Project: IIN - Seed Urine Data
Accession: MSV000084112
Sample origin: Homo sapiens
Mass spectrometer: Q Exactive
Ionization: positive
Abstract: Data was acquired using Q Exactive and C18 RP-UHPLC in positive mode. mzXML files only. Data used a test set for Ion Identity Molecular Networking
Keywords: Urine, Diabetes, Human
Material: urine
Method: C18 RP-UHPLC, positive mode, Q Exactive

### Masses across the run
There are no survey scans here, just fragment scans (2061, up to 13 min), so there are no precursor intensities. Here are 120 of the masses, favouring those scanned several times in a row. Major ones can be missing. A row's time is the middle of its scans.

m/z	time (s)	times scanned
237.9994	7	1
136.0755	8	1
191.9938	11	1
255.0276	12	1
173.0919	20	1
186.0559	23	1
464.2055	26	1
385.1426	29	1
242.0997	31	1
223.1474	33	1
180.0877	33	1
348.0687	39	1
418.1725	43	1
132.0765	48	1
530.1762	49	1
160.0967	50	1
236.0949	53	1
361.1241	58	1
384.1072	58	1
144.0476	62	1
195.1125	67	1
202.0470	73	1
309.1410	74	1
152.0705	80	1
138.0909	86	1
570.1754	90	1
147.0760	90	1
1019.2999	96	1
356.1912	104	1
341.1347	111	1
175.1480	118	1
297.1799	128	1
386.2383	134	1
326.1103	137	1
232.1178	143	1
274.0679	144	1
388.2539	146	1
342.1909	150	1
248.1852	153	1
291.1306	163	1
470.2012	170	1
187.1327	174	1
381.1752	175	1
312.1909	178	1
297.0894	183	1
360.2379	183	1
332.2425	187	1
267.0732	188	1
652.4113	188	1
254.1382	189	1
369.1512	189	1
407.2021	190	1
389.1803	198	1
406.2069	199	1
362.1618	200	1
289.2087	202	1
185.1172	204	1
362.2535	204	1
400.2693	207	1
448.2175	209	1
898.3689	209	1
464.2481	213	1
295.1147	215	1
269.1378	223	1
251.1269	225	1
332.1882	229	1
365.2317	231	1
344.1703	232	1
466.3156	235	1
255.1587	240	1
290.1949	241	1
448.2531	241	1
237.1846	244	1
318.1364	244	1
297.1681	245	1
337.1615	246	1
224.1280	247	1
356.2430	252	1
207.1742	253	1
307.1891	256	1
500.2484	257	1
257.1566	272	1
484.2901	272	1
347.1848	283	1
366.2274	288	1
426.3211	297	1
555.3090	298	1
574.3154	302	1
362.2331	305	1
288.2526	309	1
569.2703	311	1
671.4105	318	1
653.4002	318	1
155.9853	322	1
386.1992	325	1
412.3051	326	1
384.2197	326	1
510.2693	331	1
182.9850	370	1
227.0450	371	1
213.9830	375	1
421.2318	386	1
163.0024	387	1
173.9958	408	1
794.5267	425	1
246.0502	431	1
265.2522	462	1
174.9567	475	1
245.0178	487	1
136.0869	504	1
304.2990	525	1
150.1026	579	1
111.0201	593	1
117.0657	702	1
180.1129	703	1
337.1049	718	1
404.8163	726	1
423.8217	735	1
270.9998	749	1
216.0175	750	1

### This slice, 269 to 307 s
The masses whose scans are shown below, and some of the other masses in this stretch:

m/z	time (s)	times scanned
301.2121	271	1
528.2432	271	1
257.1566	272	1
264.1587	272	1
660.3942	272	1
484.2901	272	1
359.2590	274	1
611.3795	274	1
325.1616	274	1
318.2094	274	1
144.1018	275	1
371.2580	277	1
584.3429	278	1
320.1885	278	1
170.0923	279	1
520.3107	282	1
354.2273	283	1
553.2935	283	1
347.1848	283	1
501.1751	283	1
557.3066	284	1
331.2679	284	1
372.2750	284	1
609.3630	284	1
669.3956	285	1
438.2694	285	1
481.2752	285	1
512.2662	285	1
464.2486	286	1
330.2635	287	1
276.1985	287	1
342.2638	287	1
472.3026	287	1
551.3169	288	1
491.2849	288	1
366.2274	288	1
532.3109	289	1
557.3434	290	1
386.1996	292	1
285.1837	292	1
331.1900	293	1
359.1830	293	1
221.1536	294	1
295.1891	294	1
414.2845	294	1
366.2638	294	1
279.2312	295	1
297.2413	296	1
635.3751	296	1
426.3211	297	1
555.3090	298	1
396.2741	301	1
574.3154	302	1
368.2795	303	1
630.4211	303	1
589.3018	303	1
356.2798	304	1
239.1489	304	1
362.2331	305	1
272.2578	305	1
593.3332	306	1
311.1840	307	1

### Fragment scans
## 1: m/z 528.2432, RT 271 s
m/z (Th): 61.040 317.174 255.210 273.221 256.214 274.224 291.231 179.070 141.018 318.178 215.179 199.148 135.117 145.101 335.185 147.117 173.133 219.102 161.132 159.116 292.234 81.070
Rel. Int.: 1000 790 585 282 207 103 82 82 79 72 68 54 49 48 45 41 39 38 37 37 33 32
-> Ion C25H38NO11+, likely [M+NH4]+ of C25H34O11; structure open.
Annotated peaks: 135.117 = C10H15+ | 141.018 = C6H5O4+ | 145.101 = C11H13+ | 147.117 = C11H15+ | 179.070 = C10H11O3+ | 199.148 = C15H19+ | 215.179 = C16H23+ | 255.210 = C19H27+ | 273.221 = C19H29O+ | 291.231 = C19H31O2+ | 317.174 = C19H25O4+ | 335.185 = C19H27O5+ (loss of C6H11NO6)

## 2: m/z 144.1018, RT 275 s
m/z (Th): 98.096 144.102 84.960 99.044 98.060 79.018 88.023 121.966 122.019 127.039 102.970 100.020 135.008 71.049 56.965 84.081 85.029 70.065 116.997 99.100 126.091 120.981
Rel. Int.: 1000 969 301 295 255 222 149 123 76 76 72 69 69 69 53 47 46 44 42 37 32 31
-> The ion is C7H14NO2+.
Annotated peaks: 70.065 = C4H8N+ (loss of C3H6O2) | 71.049 = C4H7O+ (loss of C3H7NO) | 79.018 = C5H3O+ | 84.081 = C5H10N+ (loss of C2H4O2) | 85.029 = C4H5O2+ (loss of C3H9N) | 98.060 = C5H8NO+ (loss of C2H6O) | 98.096 = C6H12N+ (loss of CH2O2) | 99.044 = C5H7O2+ (loss of C2H7N) | 144.102 = precursor

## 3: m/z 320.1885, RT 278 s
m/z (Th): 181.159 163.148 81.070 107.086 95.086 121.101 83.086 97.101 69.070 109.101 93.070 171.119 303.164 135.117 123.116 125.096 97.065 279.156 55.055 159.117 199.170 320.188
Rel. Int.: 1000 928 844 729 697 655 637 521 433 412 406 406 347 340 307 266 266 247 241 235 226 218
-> Best ion formula, uncertain: C15H30NO4S+. This scan alone may not settle the call.
Annotated peaks: 55.055 = C4H7+ | 69.070 = C5H9+ | 81.070 = C6H9+ | 83.086 = C6H11+ | 93.070 = C7H9+ | 95.086 = C7H11+ | 97.065 = C6H9O+ | 97.101 = C7H13+ | 107.086 = C8H11+ | 109.101 = C8H13+ | 121.101 = C9H13+ | 123.116 = C9H15+ (loss of C6H15NO4S) | 125.096 = C8H13O+ (loss of C7H17NO3S) | 135.117 = C10H15+ | 159.117 = C12H15+ | 163.148 = C12H19+ | 171.119 = C10H19S+ (loss of C5H11NO4) | 181.159 = C12H21O+ (loss of C3H9NO3S) | 199.170 = C12H23O2+ (loss of C3H7NO2S) | 303.164 = C15H27O4S+ (loss of NH3) | 320.188 = precursor

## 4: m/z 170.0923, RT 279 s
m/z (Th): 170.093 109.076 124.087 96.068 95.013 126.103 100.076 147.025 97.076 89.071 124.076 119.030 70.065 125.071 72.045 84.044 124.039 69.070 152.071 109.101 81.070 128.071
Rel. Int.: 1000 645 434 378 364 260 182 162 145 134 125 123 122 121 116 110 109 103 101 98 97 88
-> Ion C7H12N3O2+, likely [M+H]+ of C7H11N3O2; structure open.
Annotated peaks: 69.070 = C5H9+ (loss of C2H3N3O2) | 70.065 = C4H8N+ (loss of C3H4N2O2) | 72.045 = C3H6NO+ (loss of C4H6N2O) | 81.070 = C6H9+ (loss of CH3N3O2) | 84.044 = C4H6NO+ (loss of C3H6N2O) | 89.071 = C3H9N2O+ (loss of C4H3NO) | 95.013 = C5H3O2+ (loss of C2H9N3) | 97.076 = C5H9N2+ (loss of C2H3NO2) | 100.076 = C5H10NO+ (loss of C2H2N2O) | 109.076 = C6H9N2+ (loss of CH3NO2) | 124.039 = C6H6NO2+ (loss of CH6N2) | 124.087 = C6H10N3+ (loss of CH2O2) | 125.071 = C6H9N2O+ (loss of CH3NO) | 126.103 = C6H12N3+ (loss of CO2) | 128.071 = C6H10NO2+ (loss of CH2N2) | 170.093 = precursor
Structure candidates for C7H11N3O2 [M+H]+, most likely first: 0.28 3-methylhistidine, Cn1cncc1CC(N)C(=O)O | 0.11 1-Methyl-L-histidine, Cn1cnc(CC(N)C(=O)O)c1 | 0.61 something else

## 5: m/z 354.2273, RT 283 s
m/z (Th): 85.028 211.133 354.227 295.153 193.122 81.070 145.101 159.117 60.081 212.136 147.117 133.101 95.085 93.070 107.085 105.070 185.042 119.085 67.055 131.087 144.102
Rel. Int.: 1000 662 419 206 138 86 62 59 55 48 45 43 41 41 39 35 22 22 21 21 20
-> acylcarnitine; CAR 12:3;O; C19H31NO5; [M+H]+. The places of the oxygens and of any double bond are not determined.
Annotated peaks: 60.081 = C3H10N+ | 81.070 = C6H9+ | 85.028 = C4H5O2+ | 93.070 = C7H9+ | 95.085 = C7H11+ | 133.101 = C10H13+ | 145.101 = C11H13+ | 147.117 = C11H15+ | 159.117 = C12H15+ (loss of C7H17NO5) | 193.122 = C12H17O2+ (loss of C7H15NO3) | 211.133 = C12H19O3+ (loss of C7H13NO2) | 295.153 = C16H23O5+ (loss of C3H9N) | 354.227 = precursor

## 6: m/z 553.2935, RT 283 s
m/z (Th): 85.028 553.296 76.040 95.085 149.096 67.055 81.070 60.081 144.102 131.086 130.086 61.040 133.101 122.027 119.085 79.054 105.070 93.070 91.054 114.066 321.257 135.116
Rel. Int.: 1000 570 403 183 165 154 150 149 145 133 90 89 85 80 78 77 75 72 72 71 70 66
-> Best ion formula, uncertain: C28H45N2O7S+. This ion alone may not settle the call.
Annotated peaks: 60.081 = C3H10N+ | 67.055 = C5H7+ | 76.040 = C2H6NO2+ | 79.054 = C6H7+ | 81.070 = C6H9+ | 85.028 = C4H5O2+ | 91.054 = C7H7+ | 93.070 = C7H9+ | 95.085 = C7H11+ | 105.070 = C8H9+ | 119.085 = C9H11+ | 122.027 = C3H8NO2S+ | 130.086 = C6H12NO2+ | 131.086 = C10H11+ | 133.101 = C10H13+ | 135.116 = C10H15+ | 144.102 = C7H14NO2+ | 149.096 = C10H13O+ | 553.296 = precursor

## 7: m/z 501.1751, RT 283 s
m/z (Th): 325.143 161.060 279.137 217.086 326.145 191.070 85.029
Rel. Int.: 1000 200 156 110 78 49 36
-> Ion C26H29O10+, likely [M+H]+ of C26H28O10; structure open.
Annotated peaks: 161.060 = C10H9O2+ | 191.070 = C11H11O3+ | 217.086 = C13H13O3+ | 279.137 = C19H19O2+ | 325.143 = C20H21O4+ (loss of C6H8O6)

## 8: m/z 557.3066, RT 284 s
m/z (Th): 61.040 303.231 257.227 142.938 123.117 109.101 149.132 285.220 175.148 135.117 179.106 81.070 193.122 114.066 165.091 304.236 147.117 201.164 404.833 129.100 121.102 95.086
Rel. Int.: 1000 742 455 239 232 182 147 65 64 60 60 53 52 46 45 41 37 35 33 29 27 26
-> Low-mass fragments fit 149.132 C11H17+, 135.117 C10H15+, 123.117 C9H15+, 109.101 C8H13+, 81.070 C6H9+. Ranked ion formulas (unconfirmed): C27H45N2O10+, score 0.35. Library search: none.

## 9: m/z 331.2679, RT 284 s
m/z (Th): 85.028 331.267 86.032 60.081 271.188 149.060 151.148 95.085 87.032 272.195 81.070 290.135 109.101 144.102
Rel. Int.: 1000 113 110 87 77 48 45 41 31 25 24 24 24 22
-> Best ion formula, uncertain: C18H36NO4+. What was isolated is the M+1 isotope of that ion.

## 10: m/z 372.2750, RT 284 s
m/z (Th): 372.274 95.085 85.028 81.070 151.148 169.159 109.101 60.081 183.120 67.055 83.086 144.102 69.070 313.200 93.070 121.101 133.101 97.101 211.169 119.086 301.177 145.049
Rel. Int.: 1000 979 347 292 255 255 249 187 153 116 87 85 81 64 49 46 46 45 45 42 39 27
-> Best ion formula, uncertain: C20H38NO5+.
Annotated peaks: 60.081 = C3H10N+ | 67.055 = C5H7+ | 69.070 = C5H9+ | 81.070 = C6H9+ | 83.086 = C6H11+ | 85.028 = C4H5O2+ | 93.070 = C7H9+ | 95.085 = C7H11+ | 97.101 = C7H13+ | 109.101 = C8H13+ | 119.086 = C9H11+ | 121.101 = C9H13+ | 133.101 = C10H13+ | 144.102 = C7H14NO2+ | 151.148 = C11H19+ | 169.159 = C11H21O+ | 211.169 = C13H23O2+ (loss of C7H15NO3) | 313.200 = C17H29O5+ (loss of C3H9N) | 372.274 = precursor

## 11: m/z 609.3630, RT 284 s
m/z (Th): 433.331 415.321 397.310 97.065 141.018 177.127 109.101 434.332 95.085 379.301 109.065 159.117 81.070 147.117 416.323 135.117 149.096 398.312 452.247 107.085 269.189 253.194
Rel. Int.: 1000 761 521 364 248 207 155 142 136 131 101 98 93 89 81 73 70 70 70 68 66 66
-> Ion C33H53O10+, likely [M+H]+ of C33H52O10; structure open. Likely class: Steroids and steroid derivatives.
Annotated peaks: 81.070 = C6H9+ | 95.085 = C7H11+ | 97.065 = C6H9O+ | 107.085 = C8H11+ | 109.065 = C7H9O+ | 109.101 = C8H13+ | 135.117 = C10H15+ | 141.018 = C6H5O4+ | 147.117 = C11H15+ | 149.096 = C10H13O+ | 159.117 = C12H15+ | 177.127 = C12H17O+ | 253.194 = C19H25+ | 269.189 = C19H25O+ | 379.301 = C27H39O+ | 397.310 = C27H41O2+ | 415.321 = C27H43O3+ (loss of C6H10O7) | 433.331 = C27H45O4+ (loss of C6H8O6)

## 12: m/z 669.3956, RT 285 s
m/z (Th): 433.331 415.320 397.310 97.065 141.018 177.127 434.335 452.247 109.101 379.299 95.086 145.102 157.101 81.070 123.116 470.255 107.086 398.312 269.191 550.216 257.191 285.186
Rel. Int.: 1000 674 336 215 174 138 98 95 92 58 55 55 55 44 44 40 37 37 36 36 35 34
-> Low-mass fragments fit 157.101 C12H13+, 145.102 C11H13+, 109.101 C8H13+, 97.065 C6H9O+, 95.086 C7H11+. Ranked ion formulas (unconfirmed): C34H57N2O11+, score 0.28. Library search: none.

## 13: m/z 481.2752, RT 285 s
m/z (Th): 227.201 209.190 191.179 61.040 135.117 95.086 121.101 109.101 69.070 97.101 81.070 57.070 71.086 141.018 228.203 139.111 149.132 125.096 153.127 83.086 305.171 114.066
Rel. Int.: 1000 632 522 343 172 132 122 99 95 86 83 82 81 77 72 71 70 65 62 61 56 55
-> Best ion formula, uncertain: C21H41N2O10+. This ion alone may not settle the call.
Annotated peaks: 57.070 = C4H9+ | 69.070 = C5H9+ | 71.086 = C5H11+ | 81.070 = C6H9+ | 83.086 = C6H11+ | 95.086 = C7H11+ | 97.101 = C7H13+ | 109.101 = C8H13+ | 121.101 = C9H13+ | 125.096 = C8H13O+ | 135.117 = C10H15+ | 139.111 = C9H15O+ | 141.018 = C6H5O4+ | 149.132 = C11H17+ | 153.127 = C10H17O+ | 191.179 = C14H23+ | 209.190 = C14H25O+ | 227.201 = C14H27O2+ | 305.171 = C13H25N2O6+ (loss of C8H16O4)

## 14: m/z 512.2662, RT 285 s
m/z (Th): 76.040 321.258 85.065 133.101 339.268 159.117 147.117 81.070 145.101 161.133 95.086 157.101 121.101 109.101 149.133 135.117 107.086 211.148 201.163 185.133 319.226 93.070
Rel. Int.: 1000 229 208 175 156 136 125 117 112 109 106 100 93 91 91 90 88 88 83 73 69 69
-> Ion C26H42NO7S+, likely [M+H]+ of C26H41NO7S; structure open. Likely class: Steroids and steroid derivatives.
Annotated peaks: 76.040 = C2H6NO2+ | 81.070 = C6H9+ | 85.065 = C5H9O+ | 93.070 = C7H9+ | 95.086 = C7H11+ | 107.086 = C8H11+ | 109.101 = C8H13+ | 121.101 = C9H13+ | 133.101 = C10H13+ | 135.117 = C10H15+ | 145.101 = C11H13+ | 147.117 = C11H15+ | 149.133 = C11H17+ | 157.101 = C12H13+ | 159.117 = C12H15+ | 161.133 = C12H17+ | 185.133 = C14H17+ | 211.148 = C16H19+ | 319.226 = C20H31O3+ (loss of C6H11NO4S) | 321.258 = C24H33+ | 339.268 = C24H35O+ (loss of C2H7NO6S)
Structure candidates, most likely first: 0.27 CC(CCC(=O)NCC(=O)O)C1CCC2C3CC=C4CC(OS(=O)(=O)O)CCC4(C)C3CCC12C as [M+H]+ | 0.05 CC(CCC(=O)NCC(=O)O)C1CCC2C3C(O)CC4CC(OS(=O)(=O)O)CCC4(C)C3CCC12C as [M+H-H2O]+ | 0.68 something else

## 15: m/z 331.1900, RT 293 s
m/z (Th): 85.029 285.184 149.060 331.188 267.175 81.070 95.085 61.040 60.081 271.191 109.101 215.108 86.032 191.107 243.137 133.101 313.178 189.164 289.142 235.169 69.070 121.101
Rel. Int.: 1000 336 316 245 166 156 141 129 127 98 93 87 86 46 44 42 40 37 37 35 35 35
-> The ion is C20H27O4+.
Annotated peaks: 81.070 = C6H9+ | 85.029 = C4H5O2+ | 95.085 = C7H11+ | 109.101 = C8H13+ | 133.101 = C10H13+ (loss of C10H14O4) | 149.060 = C9H9O2+ (loss of C11H18O2) | 191.107 = C12H15O2+ (loss of C8H12O2) | 215.108 = C14H15O2+ (loss of C6H12O2) | 243.137 = C16H19O2+ (loss of C4H8O2) | 267.175 = C19H23O+ (loss of CH2O2 + H2O) | 285.184 = C19H25O2+ (loss of CH2O2) | 331.188 = precursor

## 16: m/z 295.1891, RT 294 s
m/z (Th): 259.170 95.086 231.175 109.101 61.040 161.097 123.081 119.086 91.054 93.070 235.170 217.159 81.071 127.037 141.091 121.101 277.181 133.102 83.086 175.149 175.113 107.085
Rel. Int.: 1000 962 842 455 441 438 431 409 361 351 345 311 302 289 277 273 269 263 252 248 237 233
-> Best ion formula, uncertain: C17H27O4+.
Annotated peaks: 81.071 = C6H9+ | 83.086 = C6H11+ | 91.054 = C7H7+ | 93.070 = C7H9+ | 95.086 = C7H11+ | 107.085 = C8H11+ (loss of C9H16O4) | 109.101 = C8H13+ (loss of C9H14O4) | 119.086 = C9H11+ (loss of C8H16O4) | 121.101 = C9H13+ (loss of C8H14O4) | 123.081 = C8H11O+ (loss of C9H16O3) | 133.102 = C10H13+ (loss of C7H14O4) | 141.091 = C8H13O2+ (loss of C9H14O2) | 161.097 = C11H13O+ (loss of C6H14O3) | 175.113 = C12H15O+ (loss of C5H12O3) | 175.149 = C13H19+ (loss of C4H8O4) | 217.159 = C15H21O+ (loss of C2H6O3) | 235.170 = C15H23O2+ (loss of C2H4O2) | 259.170 = C17H23O2+ (loss of 2 H2O)
Structure candidates for C17H26O4 [M+H]+, most likely first: 0.09 Discosiolide, C=C1C(=O)OC2C(=O)OC(CCCCCCCCCC)C12 | 0.03 C=C1C(=O)OC2(C(CCC)CCCCCC)C(=O)OCC12 | 0.88 something else

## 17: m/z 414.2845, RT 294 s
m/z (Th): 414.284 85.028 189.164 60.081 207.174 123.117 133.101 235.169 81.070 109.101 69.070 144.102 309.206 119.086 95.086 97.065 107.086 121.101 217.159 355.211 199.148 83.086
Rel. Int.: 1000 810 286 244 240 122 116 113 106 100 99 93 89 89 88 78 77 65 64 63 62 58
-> Level 3: CAR 15:2;O2 | C22H39NO6 | [M+H]+.
Annotated peaks: 60.081 = C3H10N+ | 69.070 = C5H9+ | 81.070 = C6H9+ | 83.086 = C6H11+ | 85.028 = C4H5O2+ | 95.086 = C7H11+ | 97.065 = C6H9O+ | 107.086 = C8H11+ | 109.101 = C8H13+ | 119.086 = C9H11+ | 121.101 = C9H13+ | 123.117 = C9H15+ | 133.101 = C10H13+ | 144.102 = C7H14NO2+ | 189.164 = C14H21+ | 199.148 = C15H19+ | 207.174 = C14H23O+ | 217.159 = C15H21O+ | 235.169 = C15H23O2+ (loss of C7H17NO4) | 309.206 = C18H29O4+ (loss of C4H11NO2) | 355.211 = C19H31O6+ (loss of C3H9N) | 414.284 = precursor

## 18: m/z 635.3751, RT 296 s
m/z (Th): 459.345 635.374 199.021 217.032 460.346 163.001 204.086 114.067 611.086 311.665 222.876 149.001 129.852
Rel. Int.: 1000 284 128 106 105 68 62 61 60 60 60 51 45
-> The ion is C33H56NaO10+. Likely class: Steroids and steroid derivatives. This ion alone may not settle the call.
Annotated peaks: 199.021 = C6H8NaO6+ | 217.032 = C6H10NaO7+ | 459.345 = C27H48NaO4+ (loss of C6H8O6) | 635.374 = precursor

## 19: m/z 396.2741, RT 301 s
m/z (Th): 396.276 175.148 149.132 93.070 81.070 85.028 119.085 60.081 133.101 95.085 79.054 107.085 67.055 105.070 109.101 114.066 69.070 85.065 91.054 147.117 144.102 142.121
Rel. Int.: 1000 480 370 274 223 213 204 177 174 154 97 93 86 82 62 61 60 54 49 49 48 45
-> acylcarnitine; CAR 15:3;O; C22H37NO5; [M+H]+. The places of the oxygens and of any double bond are not determined.
Annotated peaks: 60.081 = C3H10N+ | 67.055 = C5H7+ | 69.070 = C5H9+ | 79.054 = C6H7+ | 81.070 = C6H9+ | 85.028 = C4H5O2+ | 85.065 = C5H9O+ | 91.054 = C7H7+ | 93.070 = C7H9+ | 95.085 = C7H11+ | 105.070 = C8H9+ | 107.085 = C8H11+ | 109.101 = C8H13+ | 119.085 = C9H11+ | 133.101 = C10H13+ | 144.102 = C7H14NO2+ | 147.117 = C11H15+ | 149.132 = C11H17+ | 175.148 = C13H19+ | 396.276 = precursor

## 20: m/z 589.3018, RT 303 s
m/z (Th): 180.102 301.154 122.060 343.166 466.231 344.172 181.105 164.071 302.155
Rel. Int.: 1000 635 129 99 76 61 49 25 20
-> Ion C33H41N4O6+, likely [M+H]+ of C33H40N4O6; structure open. Likely class: Tetrapyrroles and derivatives.
Annotated peaks: 122.060 = C7H8NO+ | 180.102 = C10H14NO2+ | 301.154 = C17H21N2O3+ | 343.166 = C19H23N2O4+
Structure candidates for C33H40N4O6 [M+H]+, most likely first: 0.23 C=CC1=C(C)C(Cc2[nH]c(Cc3[nH]c(CC4NC(=O)C(C)=C4C=C)c(C)c3CCC(=O)O)c(CCC(=O)O)c2C)NC1=O | 0.03 CCC1=C(C)C(=O)NC1=Cc1[nH]c(Cc2[nH]c(C=C3NC(=O)C(C)=C3CC)c(C)c2CCC(=O)O)c(CCC(=O)O)c1C | 0.03 C=CC1=C(C)C(Cc2[nH]c(Cc3[nH]c(CC4NC(=O)C(C=C)=C4C)c(C)c3CCC(=O)O)c(CCC(=O)O)c2C)NC1=O (in silico) | 0.71 something else

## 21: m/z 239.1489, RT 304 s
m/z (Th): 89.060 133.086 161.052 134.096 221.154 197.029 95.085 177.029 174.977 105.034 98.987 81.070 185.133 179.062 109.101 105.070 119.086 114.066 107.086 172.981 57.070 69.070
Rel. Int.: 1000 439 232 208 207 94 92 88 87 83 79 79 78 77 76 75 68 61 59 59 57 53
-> Tentatively pentaethylene glycol, OCCOCCOCCOCCOCCO (C10H22O6, [M+H]+).
Annotated peaks: 57.070 = C4H9+ (loss of C6H14O6) | 69.070 = C5H9+ | 81.070 = C6H9+ | 89.060 = C4H9O2+ (loss of C6H14O4) | 95.085 = C7H11+ | 105.034 = C7H5O+ | 105.070 = C8H9+ | 107.086 = C8H11+ | 109.101 = C8H13+ | 119.086 = C9H11+ | 133.086 = C6H13O3+ (loss of C4H10O3)
Structure candidates for C10H22O6 [M+H]+, most likely first: 0.63 pentaethylene glycol, OCCOCCOCCOCCOCCO | 0.37 something else

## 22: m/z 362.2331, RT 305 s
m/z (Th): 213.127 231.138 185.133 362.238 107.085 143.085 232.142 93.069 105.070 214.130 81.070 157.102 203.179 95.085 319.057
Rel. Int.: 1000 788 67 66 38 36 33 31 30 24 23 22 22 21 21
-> Best ion formula, uncertain: C21H32NO4+.
Annotated peaks: 185.133 = C14H17+ (loss of C7H15NO4) | 213.127 = C15H17O+ (loss of C6H15NO3) | 231.138 = C15H19O2+ (loss of C6H13NO2)

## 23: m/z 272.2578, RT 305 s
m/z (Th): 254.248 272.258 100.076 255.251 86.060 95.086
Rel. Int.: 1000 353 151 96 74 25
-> Ion C16H34NO2+, likely [M+H]+ of C16H33NO2; structure open.
Annotated peaks: 86.060 = C4H8NO+ (loss of C12H26O) | 100.076 = C5H10NO+ (loss of C11H24O) | 254.248 = C16H32NO+ (loss of H2O) | 272.258 = precursor
Structure candidates for C16H33NO2 [M+H]+, most likely first: 0.11 CCCCCCCCCCCCN1CCOC(O)C1 (in silico) | 0.89 something else

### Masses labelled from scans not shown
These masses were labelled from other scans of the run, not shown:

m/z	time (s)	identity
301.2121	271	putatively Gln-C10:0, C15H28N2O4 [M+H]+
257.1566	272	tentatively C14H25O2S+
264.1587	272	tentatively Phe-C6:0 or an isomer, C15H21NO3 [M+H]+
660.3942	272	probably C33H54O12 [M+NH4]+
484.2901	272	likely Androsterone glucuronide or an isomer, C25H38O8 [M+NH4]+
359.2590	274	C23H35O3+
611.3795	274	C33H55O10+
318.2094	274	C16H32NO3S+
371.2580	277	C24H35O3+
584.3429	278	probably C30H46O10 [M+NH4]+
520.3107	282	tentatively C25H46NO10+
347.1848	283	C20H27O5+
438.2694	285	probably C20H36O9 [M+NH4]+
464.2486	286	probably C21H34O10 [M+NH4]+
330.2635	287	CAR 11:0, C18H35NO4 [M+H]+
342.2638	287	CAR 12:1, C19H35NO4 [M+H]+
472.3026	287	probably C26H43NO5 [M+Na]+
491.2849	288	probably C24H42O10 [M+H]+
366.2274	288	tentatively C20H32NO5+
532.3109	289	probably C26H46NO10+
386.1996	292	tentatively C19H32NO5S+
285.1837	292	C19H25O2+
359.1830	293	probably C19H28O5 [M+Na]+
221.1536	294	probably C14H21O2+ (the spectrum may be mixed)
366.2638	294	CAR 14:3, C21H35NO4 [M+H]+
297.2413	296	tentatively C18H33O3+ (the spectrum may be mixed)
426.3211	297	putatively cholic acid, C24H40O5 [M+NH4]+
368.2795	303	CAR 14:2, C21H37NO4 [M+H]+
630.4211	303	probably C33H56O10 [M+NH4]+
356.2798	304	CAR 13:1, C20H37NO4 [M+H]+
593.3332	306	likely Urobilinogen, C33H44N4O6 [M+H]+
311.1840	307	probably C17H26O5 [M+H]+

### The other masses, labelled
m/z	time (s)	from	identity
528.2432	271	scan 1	probably C25H34O11 [M+NH4]+
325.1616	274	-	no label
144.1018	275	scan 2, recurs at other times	C7H14NO2+ (perhaps background, or a peak's tail)
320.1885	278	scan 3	tentatively C15H30NO4S+
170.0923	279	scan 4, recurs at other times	probably C7H11N3O2 [M+H]+ (perhaps background, or a peak's tail)
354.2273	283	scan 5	CAR 12:3;O, C19H31NO5 [M+H]+
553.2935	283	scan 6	tentatively C28H45N2O7S+
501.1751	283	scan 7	probably C26H28O10 [M+H]+
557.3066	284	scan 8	no label
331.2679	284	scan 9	perhaps an isotope peak of C18H36NO4+
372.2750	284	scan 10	tentatively C20H38NO5+
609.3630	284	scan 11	probably C33H52O10 [M+H]+
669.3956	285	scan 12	no label
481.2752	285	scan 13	tentatively C21H41N2O10+
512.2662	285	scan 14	probably C26H41NO7S [M+H]+
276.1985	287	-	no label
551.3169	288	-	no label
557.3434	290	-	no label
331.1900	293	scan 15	C20H27O4+
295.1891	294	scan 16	tentatively C17H27O4+
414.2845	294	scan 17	CAR 15:2;O2, C22H39NO6 [M+H]+
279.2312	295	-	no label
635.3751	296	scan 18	probably C33H56NaO10+
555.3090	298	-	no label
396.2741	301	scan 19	CAR 15:3;O, C22H37NO5 [M+H]+
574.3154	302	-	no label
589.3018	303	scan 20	probably C33H40N4O6 [M+H]+
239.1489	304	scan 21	tentatively pentaethylene glycol, C10H22O6 [M+H]+, usually a lab contaminant
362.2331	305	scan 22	tentatively C21H32NO4+
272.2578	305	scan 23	probably C16H33NO2 [M+H]+